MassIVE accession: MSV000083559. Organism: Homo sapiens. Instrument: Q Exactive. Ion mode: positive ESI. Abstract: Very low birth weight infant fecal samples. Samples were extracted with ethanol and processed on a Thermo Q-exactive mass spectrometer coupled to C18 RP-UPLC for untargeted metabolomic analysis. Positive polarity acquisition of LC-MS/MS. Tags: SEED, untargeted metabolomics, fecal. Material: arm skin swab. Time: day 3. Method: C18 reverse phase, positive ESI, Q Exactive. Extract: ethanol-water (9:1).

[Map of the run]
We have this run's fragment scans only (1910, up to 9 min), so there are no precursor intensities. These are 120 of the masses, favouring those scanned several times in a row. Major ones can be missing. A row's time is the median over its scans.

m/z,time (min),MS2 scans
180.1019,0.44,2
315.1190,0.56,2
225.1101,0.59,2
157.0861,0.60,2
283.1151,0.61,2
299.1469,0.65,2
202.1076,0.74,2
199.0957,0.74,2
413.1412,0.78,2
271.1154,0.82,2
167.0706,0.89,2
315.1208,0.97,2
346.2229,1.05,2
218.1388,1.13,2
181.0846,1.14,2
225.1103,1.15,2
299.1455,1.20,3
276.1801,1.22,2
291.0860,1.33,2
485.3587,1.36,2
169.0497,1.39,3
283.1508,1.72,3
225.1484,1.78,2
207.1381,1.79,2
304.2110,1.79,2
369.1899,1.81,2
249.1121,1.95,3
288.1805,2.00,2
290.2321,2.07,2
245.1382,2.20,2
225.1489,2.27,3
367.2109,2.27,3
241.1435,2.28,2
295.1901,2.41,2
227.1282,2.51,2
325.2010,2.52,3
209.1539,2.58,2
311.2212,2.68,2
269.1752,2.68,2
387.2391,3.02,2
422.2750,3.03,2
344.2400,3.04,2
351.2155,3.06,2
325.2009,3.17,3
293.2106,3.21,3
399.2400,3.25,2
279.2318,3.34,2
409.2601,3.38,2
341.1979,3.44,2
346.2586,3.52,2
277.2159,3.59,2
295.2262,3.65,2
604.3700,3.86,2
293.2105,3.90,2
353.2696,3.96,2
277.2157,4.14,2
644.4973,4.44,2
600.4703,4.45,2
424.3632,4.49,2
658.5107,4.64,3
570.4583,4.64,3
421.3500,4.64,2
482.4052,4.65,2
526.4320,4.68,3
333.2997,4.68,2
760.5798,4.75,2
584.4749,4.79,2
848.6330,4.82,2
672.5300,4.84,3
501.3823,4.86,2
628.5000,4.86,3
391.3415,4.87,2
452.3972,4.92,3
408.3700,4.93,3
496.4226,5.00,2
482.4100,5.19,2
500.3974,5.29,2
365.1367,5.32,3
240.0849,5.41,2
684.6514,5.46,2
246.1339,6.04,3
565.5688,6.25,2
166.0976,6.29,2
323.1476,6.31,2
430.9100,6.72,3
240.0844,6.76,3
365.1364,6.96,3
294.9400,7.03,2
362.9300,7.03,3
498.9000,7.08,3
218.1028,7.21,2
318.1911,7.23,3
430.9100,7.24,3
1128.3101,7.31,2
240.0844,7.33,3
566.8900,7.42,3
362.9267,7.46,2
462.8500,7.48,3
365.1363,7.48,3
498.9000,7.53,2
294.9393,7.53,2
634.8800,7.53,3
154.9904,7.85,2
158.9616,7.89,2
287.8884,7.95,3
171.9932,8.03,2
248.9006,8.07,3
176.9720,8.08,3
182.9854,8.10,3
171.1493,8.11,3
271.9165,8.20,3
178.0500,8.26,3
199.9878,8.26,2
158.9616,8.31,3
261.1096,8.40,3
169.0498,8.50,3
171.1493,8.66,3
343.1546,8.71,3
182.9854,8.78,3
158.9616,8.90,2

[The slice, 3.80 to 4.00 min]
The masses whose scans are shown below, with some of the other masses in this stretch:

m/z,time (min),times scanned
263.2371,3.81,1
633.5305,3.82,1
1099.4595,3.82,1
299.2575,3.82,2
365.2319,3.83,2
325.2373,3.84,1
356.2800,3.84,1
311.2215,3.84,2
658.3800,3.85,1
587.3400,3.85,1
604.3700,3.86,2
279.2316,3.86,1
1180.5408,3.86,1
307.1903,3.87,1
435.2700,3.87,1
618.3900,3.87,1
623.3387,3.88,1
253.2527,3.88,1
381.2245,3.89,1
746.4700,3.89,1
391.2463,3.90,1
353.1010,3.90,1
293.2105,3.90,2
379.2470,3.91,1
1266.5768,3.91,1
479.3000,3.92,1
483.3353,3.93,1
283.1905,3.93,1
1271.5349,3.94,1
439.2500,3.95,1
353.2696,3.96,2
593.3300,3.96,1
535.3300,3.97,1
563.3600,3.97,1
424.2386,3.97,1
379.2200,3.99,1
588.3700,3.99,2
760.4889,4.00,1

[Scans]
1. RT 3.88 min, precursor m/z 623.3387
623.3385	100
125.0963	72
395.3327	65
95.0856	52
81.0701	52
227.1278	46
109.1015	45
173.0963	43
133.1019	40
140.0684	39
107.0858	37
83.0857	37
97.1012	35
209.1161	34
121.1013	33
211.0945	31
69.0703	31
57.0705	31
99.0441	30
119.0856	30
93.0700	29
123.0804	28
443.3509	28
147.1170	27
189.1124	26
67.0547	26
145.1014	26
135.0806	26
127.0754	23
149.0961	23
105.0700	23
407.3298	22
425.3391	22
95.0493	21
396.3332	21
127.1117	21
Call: Likely formula C31H52O11 ([M+Na]+, ion C31H52NaO11+). This scan alone may not settle the call. (p = 0.76).
Fragment ions: m/z 57.0705 C4H9+; m/z 67.0547 C5H7+; m/z 69.0703 C5H9+; m/z 81.0701 C6H9+; m/z 83.0857 C6H11+; m/z 93.0700 C7H9+; m/z 95.0493 C6H7O+; m/z 95.0856 C7H11+; m/z 97.1012 C7H13+; m/z 99.0441 C5H7O2+; m/z 105.0700 C8H9+; m/z 107.0858 C8H11+; m/z 109.1015 C8H13+; m/z 119.0856 C9H11+; m/z 121.1013 C9H13+; m/z 123.0804 C8H11O+; m/z 125.0963 C8H13O+; m/z 127.0754 C7H11O2+; m/z 127.1117 C8H15O+; m/z 133.1019 C10H13+; m/z 135.0806 C9H11O+; m/z 145.1014 C11H13+; m/z 147.1170 C11H15+; m/z 149.0961 C10H13O+; m/z 173.0963 C12H13O+; m/z 189.1124 C9H17O4+; m/z 211.0945 C9H16NaO4+; m/z 227.1278 C12H19O4+; m/z 395.3327 C28H43O+; m/z 623.3385 precursor

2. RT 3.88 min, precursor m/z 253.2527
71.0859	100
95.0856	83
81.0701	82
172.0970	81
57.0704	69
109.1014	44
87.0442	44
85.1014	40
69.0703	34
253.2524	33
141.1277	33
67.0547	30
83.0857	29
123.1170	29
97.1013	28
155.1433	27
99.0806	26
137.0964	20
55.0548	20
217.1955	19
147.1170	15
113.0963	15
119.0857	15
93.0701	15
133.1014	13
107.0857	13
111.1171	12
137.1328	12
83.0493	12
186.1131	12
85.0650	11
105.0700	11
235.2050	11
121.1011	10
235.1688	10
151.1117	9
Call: The ion is C17H33O+. This scan alone may not settle the call. (p = 0.96).
Fragment ions: m/z 55.0548 C4H7+ (C13H26O lost); m/z 57.0704 C4H9+ (C13H24O lost); m/z 67.0547 C5H7+ (C12H26O lost); m/z 69.0703 C5H9+ (C12H24O lost); m/z 71.0859 C5H11+ (C12H22O lost); m/z 81.0701 C6H9+ (C11H24O lost); m/z 83.0493 C5H7O+ (C12H26 lost); m/z 83.0857 C6H11+ (C11H22O lost); m/z 85.0650 C5H9O+ (C12H24 lost); m/z 85.1014 C6H13+ (C11H20O lost); m/z 93.0701 C7H9+; m/z 95.0856 C7H11+ (C10H22O lost); m/z 97.1013 C7H13+ (C10H20O lost); m/z 99.0806 C6H11O+ (C11H22 lost); m/z 107.0857 C8H11+; m/z 109.1014 C8H13+ (C9H20O lost); m/z 111.1171 C8H15+ (C9H18O lost); m/z 113.0963 C7H13O+ (C10H20 lost); m/z 121.1011 C9H13+; m/z 123.1170 C9H15+ (C8H18O lost); m/z 137.1328 C10H17+ (C7H16O lost); m/z 141.1277 C9H17O+ (C8H16 lost); m/z 155.1433 C10H19O+ (C7H14 lost); m/z 253.2524 precursor

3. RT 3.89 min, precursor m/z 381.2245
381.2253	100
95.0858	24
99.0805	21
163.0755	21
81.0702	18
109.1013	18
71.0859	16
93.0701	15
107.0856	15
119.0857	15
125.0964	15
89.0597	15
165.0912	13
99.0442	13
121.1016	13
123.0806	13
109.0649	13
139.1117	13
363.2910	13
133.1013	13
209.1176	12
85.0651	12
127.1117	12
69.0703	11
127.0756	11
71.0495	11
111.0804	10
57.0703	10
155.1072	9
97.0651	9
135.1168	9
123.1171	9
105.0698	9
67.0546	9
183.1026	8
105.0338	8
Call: Tentative composition C19H34NaO6+. This ion alone may not settle the call. (p = 0.83).
Fragment ions: m/z 57.0703 C4H9+; m/z 67.0546 C5H7+; m/z 69.0703 C5H9+; m/z 71.0495 C4H7O+; m/z 71.0859 C5H11+; m/z 81.0702 C6H9+; m/z 85.0651 C5H9O+; m/z 89.0597 C4H9O2+; m/z 93.0701 C7H9+; m/z 95.0858 C7H11+; m/z 97.0651 C6H9O+; m/z 99.0442 C5H7O2+; m/z 99.0805 C6H11O+; m/z 105.0338 C7H5O+; m/z 105.0698 C8H9+; m/z 107.0856 C8H11+; m/z 109.0649 C7H9O+; m/z 109.1013 C8H13+; m/z 111.0804 C7H11O+; m/z 119.0857 C9H11+; m/z 121.1016 C9H13+; m/z 123.0806 C8H11O+; m/z 123.1171 C9H15+; m/z 125.0964 C8H13O+; m/z 127.0756 C7H11O2+; m/z 127.1117 C8H15O+; m/z 133.1013 C10H13+; m/z 135.1168 C10H15+; m/z 139.1117 C9H15O+; m/z 155.1072 C9H15O2+; m/z 163.0755 C10H11O2+; m/z 165.0912 C10H13O2+; m/z 183.1026 C10H15O3+ (C9H19NaO3 lost); m/z 209.1176 C12H17O3+; m/z 381.2253 precursor

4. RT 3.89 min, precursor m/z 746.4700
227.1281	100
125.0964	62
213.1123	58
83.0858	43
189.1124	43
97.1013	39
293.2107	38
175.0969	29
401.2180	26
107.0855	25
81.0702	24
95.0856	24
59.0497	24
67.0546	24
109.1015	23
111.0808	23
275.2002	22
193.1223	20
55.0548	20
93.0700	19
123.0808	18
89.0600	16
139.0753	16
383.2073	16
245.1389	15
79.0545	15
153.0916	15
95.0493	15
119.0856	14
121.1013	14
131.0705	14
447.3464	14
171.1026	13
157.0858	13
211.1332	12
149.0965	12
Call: Fragments with one fitting formula: 171.1026 C9H15O3+, 121.1013 C9H13+, 119.0856 C9H11+, 109.1015 C8H13+, 107.0855 C8H11+, 97.1013 C7H13+, 95.0856 C7H11+, 93.0700 C7H9+, 89.0600 C4H9O2+, 83.0858 C6H11+, 81.0702 C6H9+, 79.0545 C6H7+, 67.0546 C5H7+, 59.0497 C3H7O+, 55.0548 C4H7+. Commonly read as 89.0600 (polyethylene glycol unit), though other structures fit. Tentative formulas, best first: C38H68NO13+, score 0.18. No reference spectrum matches.

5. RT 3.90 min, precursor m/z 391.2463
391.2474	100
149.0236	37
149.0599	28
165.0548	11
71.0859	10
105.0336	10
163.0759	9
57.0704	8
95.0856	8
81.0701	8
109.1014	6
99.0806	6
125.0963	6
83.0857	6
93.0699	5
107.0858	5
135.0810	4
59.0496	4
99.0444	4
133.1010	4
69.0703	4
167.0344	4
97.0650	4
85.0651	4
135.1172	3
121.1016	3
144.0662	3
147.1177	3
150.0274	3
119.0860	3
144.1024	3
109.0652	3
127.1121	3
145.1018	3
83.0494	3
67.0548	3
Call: Likely formula C21H36O5 ([M+Na]+, ion C21H36NaO5+). This scan alone may not settle the call. (p = 0.85).
Fragment ions: m/z 57.0704 C4H9+; m/z 59.0496 C3H7O+; m/z 67.0548 C5H7+; m/z 69.0703 C5H9+; m/z 71.0859 C5H11+; m/z 81.0701 C6H9+; m/z 83.0494 C5H7O+; m/z 83.0857 C6H11+; m/z 85.0651 C5H9O+; m/z 93.0699 C7H9+; m/z 95.0856 C7H11+; m/z 97.0650 C6H9O+; m/z 99.0444 C5H7O2+; m/z 99.0806 C6H11O+; m/z 105.0336 C7H5O+; m/z 107.0858 C8H11+; m/z 109.0652 C7H9O+; m/z 109.1014 C8H13+; m/z 119.0860 C9H11+; m/z 121.1016 C9H13+; m/z 125.0963 C8H13O+; m/z 127.1121 C8H15O+; m/z 133.1010 C10H13+; m/z 135.0810 C9H11O+; m/z 135.1172 C10H15+; m/z 145.1018 C11H13+; m/z 147.1177 C11H15+; m/z 149.0236 C8H5O3+; m/z 149.0599 C9H9O2+; m/z 163.0759 C10H11O2+; m/z 165.0548 C9H9O3+; m/z 167.0344 C8H7O4+; m/z 391.2474 precursor

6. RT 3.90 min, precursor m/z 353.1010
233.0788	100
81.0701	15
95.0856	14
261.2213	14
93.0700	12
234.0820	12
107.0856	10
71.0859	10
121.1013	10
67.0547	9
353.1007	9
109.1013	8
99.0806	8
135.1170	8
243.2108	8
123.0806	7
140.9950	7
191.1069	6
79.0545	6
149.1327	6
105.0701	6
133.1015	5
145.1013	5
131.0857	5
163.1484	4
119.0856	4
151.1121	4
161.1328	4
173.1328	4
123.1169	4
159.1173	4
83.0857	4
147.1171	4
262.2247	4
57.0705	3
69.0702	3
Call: Tentative composition C18H18NaO6+. (p = 0.58).
Fragment ions: m/z 67.0547 C5H7+; m/z 71.0859 C5H11+; m/z 79.0545 C6H7+; m/z 81.0701 C6H9+; m/z 93.0700 C7H9+; m/z 95.0856 C7H11+; m/z 99.0806 C6H11O+; m/z 105.0701 C8H9+; m/z 107.0856 C8H11+; m/z 109.1013 C8H13+; m/z 119.0856 C9H11+; m/z 121.1013 C9H13+; m/z 123.0806 C8H11O+; m/z 131.0857 C10H11+; m/z 133.1015 C10H13+; m/z 135.1170 C10H15+; m/z 145.1013 C11H13+; m/z 151.1121 C10H15O+; m/z 159.1173 C12H15+ (C6H3NaO6 lost); m/z 191.1069 C12H15O2+ (C6H3NaO4 lost); m/z 233.0788 C11H14NaO4+ (C7H4O2 lost); m/z 353.1007 precursor

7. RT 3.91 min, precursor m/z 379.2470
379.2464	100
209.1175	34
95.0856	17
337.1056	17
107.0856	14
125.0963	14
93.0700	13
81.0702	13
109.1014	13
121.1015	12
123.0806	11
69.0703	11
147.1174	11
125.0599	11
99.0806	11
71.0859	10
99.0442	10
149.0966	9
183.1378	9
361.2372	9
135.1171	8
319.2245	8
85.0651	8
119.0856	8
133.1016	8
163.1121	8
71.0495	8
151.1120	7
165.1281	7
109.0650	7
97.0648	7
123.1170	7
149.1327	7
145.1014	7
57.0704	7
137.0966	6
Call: Likely formula C22H34O5 ([M+H]+, ion C22H35O5+). This scan alone may not settle the call. (p = 0.74).
Fragment ions: m/z 57.0704 C4H9+; m/z 69.0703 C5H9+; m/z 71.0495 C4H7O+; m/z 71.0859 C5H11+; m/z 81.0702 C6H9+; m/z 85.0651 C5H9O+; m/z 93.0700 C7H9+; m/z 95.0856 C7H11+; m/z 97.0648 C6H9O+; m/z 99.0442 C5H7O2+; m/z 99.0806 C6H11O+; m/z 107.0856 C8H11+; m/z 109.0650 C7H9O+; m/z 109.1014 C8H13+; m/z 119.0856 C9H11+; m/z 121.1015 C9H13+; m/z 123.0806 C8H11O+; m/z 123.1170 C9H15+; m/z 125.0599 C7H9O2+; m/z 125.0963 C8H13O+; m/z 133.1016 C10H13+; m/z 135.1171 C10H15+; m/z 137.0966 C9H13O+; m/z 145.1014 C11H13+; m/z 147.1174 C11H15+; m/z 149.0966 C10H13O+; m/z 149.1327 C11H17+; m/z 151.1120 C10H15O+; m/z 163.1121 C11H15O+; m/z 165.1281 C11H17O+; m/z 183.1378 C11H19O2+ (C11H16O3 lost); m/z 209.1175 C12H17O3+ (C10H18O2 lost); m/z 361.2372 C22H33O4+ (H2O lost); m/z 379.2464 precursor

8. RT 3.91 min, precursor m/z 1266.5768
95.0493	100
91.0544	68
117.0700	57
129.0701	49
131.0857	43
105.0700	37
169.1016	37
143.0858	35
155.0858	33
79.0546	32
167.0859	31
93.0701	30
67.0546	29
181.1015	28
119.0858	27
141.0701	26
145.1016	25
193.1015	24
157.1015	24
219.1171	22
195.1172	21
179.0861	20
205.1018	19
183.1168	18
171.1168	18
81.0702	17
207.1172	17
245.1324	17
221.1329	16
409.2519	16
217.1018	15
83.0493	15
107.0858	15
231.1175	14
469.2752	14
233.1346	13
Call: Fragments with one fitting formula: 171.1168 C13H15+, 169.1016 C13H13+, 157.1015 C12H13+, 155.0858 C12H11+, 145.1016 C11H13+, 143.0858 C11H11+, 141.0701 C11H9+, 131.0857 C10H11+, 129.0701 C10H9+, 119.0858 C9H11+, 117.0700 C9H9+, 107.0858 C8H11+, 105.0700 C8H9+, 93.0701 C7H9+, 91.0544 C7H7+, 81.0702 C6H9+, 79.0546 C6H7+, 67.0546 C5H7+. Commonly read as 91.0544 (benzyl or tropylium), though other structures fit. Formula: undetermined. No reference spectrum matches.

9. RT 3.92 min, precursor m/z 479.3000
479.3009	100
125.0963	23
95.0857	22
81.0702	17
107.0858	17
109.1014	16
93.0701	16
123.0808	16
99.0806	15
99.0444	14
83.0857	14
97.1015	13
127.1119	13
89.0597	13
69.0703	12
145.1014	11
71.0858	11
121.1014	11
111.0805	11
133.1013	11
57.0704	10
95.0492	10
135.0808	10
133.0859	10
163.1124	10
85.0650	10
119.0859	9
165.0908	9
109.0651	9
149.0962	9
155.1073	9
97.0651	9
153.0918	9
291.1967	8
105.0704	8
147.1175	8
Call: Tentative composition C27H43O7+. This ion alone may not settle the call. (p = 0.72).
Fragment ions: m/z 57.0704 C4H9+; m/z 69.0703 C5H9+; m/z 71.0858 C5H11+; m/z 81.0702 C6H9+; m/z 83.0857 C6H11+; m/z 85.0650 C5H9O+; m/z 93.0701 C7H9+; m/z 95.0492 C6H7O+; m/z 95.0857 C7H11+; m/z 97.0651 C6H9O+; m/z 97.1015 C7H13+; m/z 99.0444 C5H7O2+; m/z 99.0806 C6H11O+; m/z 105.0704 C8H9+; m/z 107.0858 C8H11+; m/z 109.0651 C7H9O+; m/z 109.1014 C8H13+; m/z 111.0805 C7H11O+; m/z 119.0859 C9H11+; m/z 121.1014 C9H13+; m/z 123.0808 C8H11O+; m/z 125.0963 C8H13O+; m/z 127.1119 C8H15O+; m/z 133.1013 C10H13+; m/z 135.0808 C9H11O+; m/z 145.1014 C11H13+; m/z 147.1175 C11H15+; m/z 149.0962 C10H13O+; m/z 153.0918 C9H13O2+; m/z 155.1073 C9H15O2+; m/z 163.1124 C11H15O+; m/z 165.0908 C10H13O2+; m/z 291.1967 C18H27O3+ (C9H16O4 lost); m/z 479.3009 precursor

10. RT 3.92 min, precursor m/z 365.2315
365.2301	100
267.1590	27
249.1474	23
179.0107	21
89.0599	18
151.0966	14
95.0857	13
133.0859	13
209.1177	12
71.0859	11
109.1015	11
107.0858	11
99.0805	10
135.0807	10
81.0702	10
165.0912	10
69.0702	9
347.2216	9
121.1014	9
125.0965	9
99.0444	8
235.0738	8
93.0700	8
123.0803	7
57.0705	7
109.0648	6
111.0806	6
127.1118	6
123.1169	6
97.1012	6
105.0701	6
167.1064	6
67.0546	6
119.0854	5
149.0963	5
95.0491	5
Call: Tentative composition C21H33O5+. This scan alone may not settle the call. (p = 0.81).
Fragment ions: m/z 57.0705 C4H9+; m/z 67.0546 C5H7+; m/z 69.0702 C5H9+; m/z 71.0859 C5H11+; m/z 81.0702 C6H9+; m/z 93.0700 C7H9+; m/z 95.0491 C6H7O+; m/z 95.0857 C7H11+; m/z 97.1012 C7H13+; m/z 99.0444 C5H7O2+; m/z 99.0805 C6H11O+; m/z 105.0701 C8H9+; m/z 107.0858 C8H11+; m/z 109.0648 C7H9O+; m/z 109.1015 C8H13+; m/z 111.0806 C7H11O+; m/z 119.0854 C9H11+; m/z 121.1014 C9H13+; m/z 123.0803 C8H11O+; m/z 123.1169 C9H15+; m/z 125.0965 C8H13O+; m/z 127.1118 C8H15O+; m/z 135.0807 C9H11O+; m/z 149.0963 C10H13O+; m/z 151.0966 C6H15O4+; m/z 165.0912 C10H13O2+; m/z 167.1064 C10H15O2+ (C11H18O3 lost); m/z 209.1177 C12H17O3+ (C9H16O2 lost); m/z 249.1474 C15H21O3+ (C6H12O2 lost); m/z 267.1590 C15H23O4+ (C6H10O lost); m/z 347.2216 C21H31O4+ (H2O lost); m/z 365.2301 precursor

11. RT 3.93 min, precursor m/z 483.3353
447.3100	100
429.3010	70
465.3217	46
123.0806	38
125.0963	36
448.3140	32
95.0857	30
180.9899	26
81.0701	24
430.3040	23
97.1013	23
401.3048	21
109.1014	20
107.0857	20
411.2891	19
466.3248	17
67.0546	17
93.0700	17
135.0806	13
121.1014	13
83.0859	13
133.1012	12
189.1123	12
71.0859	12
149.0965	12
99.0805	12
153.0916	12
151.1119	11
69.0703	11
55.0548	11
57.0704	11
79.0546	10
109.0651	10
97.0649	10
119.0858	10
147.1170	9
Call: Tentative composition C27H47O7+. This scan alone may not settle the call. (p = 0.69).
Fragment ions: m/z 55.0548 C4H7+; m/z 57.0704 C4H9+; m/z 67.0546 C5H7+; m/z 69.0703 C5H9+; m/z 71.0859 C5H11+; m/z 79.0546 C6H7+; m/z 81.0701 C6H9+; m/z 83.0859 C6H11+; m/z 93.0700 C7H9+; m/z 95.0857 C7H11+; m/z 97.0649 C6H9O+; m/z 97.1013 C7H13+; m/z 99.0805 C6H11O+; m/z 107.0857 C8H11+; m/z 109.0651 C7H9O+; m/z 109.1014 C8H13+; m/z 119.0858 C9H11+; m/z 121.1014 C9H13+; m/z 123.0806 C8H11O+; m/z 125.0963 C8H13O+; m/z 133.1012 C10H13+; m/z 135.0806 C9H11O+; m/z 147.1170 C11H15+; m/z 149.0965 C10H13O+; m/z 151.1119 C10H15O+; m/z 153.0916 C9H13O2+; m/z 189.1123 C9H17O4+; m/z 401.3048 C26H41O3+; m/z 411.2891 C27H39O3+; m/z 429.3010 C27H41O4+ (3 H2O lost); m/z 447.3100 C27H43O5+ (2 H2O lost); m/z 465.3217 C27H45O6+ (H2O lost)

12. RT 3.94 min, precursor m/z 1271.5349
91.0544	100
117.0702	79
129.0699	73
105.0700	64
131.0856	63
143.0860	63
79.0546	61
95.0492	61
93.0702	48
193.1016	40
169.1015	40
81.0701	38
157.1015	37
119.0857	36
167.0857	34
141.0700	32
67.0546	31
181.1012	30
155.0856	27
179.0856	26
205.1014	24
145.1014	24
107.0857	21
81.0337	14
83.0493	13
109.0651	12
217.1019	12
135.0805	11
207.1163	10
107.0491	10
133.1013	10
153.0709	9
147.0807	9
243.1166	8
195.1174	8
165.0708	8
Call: Fragments with one fitting formula: 169.1015 C13H13+, 157.1015 C12H13+, 155.0856 C12H11+, 145.1014 C11H13+, 143.0860 C11H11+, 141.0700 C11H9+, 133.1013 C10H13+, 131.0856 C10H11+, 129.0699 C10H9+, 119.0857 C9H11+, 117.0702 C9H9+, 107.0857 C8H11+, 105.0700 C8H9+, 93.0702 C7H9+, 91.0544 C7H7+, 81.0701 C6H9+, 79.0546 C6H7+, 67.0546 C5H7+. Commonly read as 91.0544 (benzyl or tropylium), though other structures fit. Formula: undetermined. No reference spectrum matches.

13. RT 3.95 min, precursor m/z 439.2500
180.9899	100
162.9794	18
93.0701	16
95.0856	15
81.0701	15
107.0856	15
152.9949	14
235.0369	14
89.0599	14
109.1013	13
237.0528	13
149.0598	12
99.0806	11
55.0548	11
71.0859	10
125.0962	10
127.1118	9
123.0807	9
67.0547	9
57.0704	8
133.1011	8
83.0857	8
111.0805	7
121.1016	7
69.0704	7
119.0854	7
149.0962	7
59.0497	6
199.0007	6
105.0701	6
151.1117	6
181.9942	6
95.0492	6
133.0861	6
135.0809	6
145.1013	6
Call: Fragments with one fitting formula: 145.1013 C11H13+, 133.1011 C10H13+, 121.1016 C9H13+, 119.0854 C9H11+, 109.1013 C8H13+, 107.0856 C8H11+, 105.0701 C8H9+, 95.0856 C7H11+, 93.0701 C7H9+, 89.0599 C4H9O2+, 83.0857 C6H11+, 81.0701 C6H9+, 71.0859 C5H11+, 69.0704 C5H9+, 67.0547 C5H7+, 59.0497 C3H7O+, 57.0704 C4H9+, 55.0548 C4H7+. Formula: undetermined. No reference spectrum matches.

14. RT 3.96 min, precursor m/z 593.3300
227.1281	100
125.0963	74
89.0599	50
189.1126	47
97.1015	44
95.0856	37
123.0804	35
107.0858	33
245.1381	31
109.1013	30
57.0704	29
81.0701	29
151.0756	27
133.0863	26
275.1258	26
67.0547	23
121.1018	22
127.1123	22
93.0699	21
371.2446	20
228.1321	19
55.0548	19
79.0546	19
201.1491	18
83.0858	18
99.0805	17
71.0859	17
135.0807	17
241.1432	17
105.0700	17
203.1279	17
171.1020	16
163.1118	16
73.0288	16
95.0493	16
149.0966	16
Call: Likely formula C30H50O10 ([M+Na]+, ion C30H50NaO10+). This ion alone may not settle the call. (p = 0.78).
Fragment ions: m/z 55.0548 C4H7+; m/z 57.0704 C4H9+; m/z 67.0547 C5H7+; m/z 71.0859 C5H11+; m/z 73.0288 C3H5O2+; m/z 79.0546 C6H7+; m/z 81.0701 C6H9+; m/z 83.0858 C6H11+; m/z 89.0599 C4H9O2+; m/z 93.0699 C7H9+; m/z 95.0493 C6H7O+; m/z 95.0856 C7H11+; m/z 97.1015 C7H13+; m/z 99.0805 C6H11O+; m/z 105.0700 C8H9+; m/z 107.0858 C8H11+; m/z 109.1013 C8H13+; m/z 121.1018 C9H13+; m/z 123.0804 C8H11O+; m/z 125.0963 C8H13O+; m/z 127.1123 C8H15O+; m/z 133.0863 C6H13O3+; m/z 135.0807 C9H11O+; m/z 149.0966 C10H13O+; m/z 151.0756 C9H11O2+; m/z 163.1118 C11H15O+; m/z 171.1020 C9H15O3+; m/z 189.1126 C9H17O4+; m/z 201.1491 C11H21O3+; m/z 203.1279 C10H19O4+; m/z 227.1281 C12H19O4+; m/z 241.1432 C13H21O4+; m/z 245.1381 C12H21O5+; m/z 275.1258 C14H20NaO4+; m/z 371.2446 C20H35O6+

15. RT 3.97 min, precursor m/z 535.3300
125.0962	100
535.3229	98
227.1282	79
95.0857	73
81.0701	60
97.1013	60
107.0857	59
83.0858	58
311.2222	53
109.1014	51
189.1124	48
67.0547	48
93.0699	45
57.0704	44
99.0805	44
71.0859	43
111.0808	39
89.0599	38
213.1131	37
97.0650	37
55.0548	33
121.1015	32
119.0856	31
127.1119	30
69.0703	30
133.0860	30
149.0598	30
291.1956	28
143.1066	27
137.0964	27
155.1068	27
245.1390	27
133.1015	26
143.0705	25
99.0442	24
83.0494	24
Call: Fragments with one fitting formula: 133.1015 C10H13+, 121.1015 C9H13+, 119.0856 C9H11+, 109.1014 C8H13+, 107.0857 C8H11+, 97.1013 C7H13+, 95.0857 C7H11+, 93.0699 C7H9+, 89.0599 C4H9O2+, 83.0858 C6H11+, 81.0701 C6H9+, 71.0859 C5H11+, 69.0703 C5H9+, 67.0547 C5H7+, 57.0704 C4H9+, 55.0548 C4H7+. Commonly read as 89.0599 (polyethylene glycol unit), though other structures fit. Tentative formulas, best first: C30H47O8+, score 0.15. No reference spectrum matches.

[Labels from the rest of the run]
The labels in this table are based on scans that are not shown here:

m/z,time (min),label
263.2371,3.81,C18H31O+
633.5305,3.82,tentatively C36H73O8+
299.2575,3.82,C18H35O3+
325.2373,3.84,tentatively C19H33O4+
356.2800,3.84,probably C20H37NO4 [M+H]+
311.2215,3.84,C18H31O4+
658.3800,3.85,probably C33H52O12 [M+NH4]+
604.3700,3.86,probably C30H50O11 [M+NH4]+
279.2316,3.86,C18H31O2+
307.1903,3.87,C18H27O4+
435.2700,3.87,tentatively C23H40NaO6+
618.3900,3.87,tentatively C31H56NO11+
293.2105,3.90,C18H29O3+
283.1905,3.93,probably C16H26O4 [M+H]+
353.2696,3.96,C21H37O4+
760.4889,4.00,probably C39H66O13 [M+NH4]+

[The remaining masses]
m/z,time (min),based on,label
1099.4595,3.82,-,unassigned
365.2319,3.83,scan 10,tentatively C21H33O5+
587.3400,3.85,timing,probably [M+H]+ of the molecule that gives 604.3700 (C30H50O11)
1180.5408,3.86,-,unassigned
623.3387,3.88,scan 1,probably C31H52O11 [M+Na]+
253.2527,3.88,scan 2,probably C17H33O+
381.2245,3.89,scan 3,tentatively C19H34NaO6+
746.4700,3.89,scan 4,unassigned
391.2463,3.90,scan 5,probably C21H36O5 [M+Na]+
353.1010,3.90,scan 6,tentatively C18H18NaO6+
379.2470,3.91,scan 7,probably C22H34O5 [M+H]+
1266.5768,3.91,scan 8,unassigned
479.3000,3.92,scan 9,tentatively C27H43O7+
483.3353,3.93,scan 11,tentatively C27H47O7+
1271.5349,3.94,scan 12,unassigned
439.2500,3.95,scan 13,unassigned
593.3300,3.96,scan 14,probably C30H50O10 [M+Na]+
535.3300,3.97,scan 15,unassigned
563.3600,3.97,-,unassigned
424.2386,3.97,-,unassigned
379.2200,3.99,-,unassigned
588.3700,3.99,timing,probably [M+NH4]+ of the molecule that gives 593.3300 (C30H50O10)

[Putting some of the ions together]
- At 3.86 min, 2 masses probably come from one molecule, C30H50O11: 604.3700 [M+NH4]+ and 587.3400 [M+H]+.
- At 3.96 min, 2 masses probably come from one molecule, C30H50O10: 593.3300 [M+Na]+ and 588.3700 [M+NH4]+.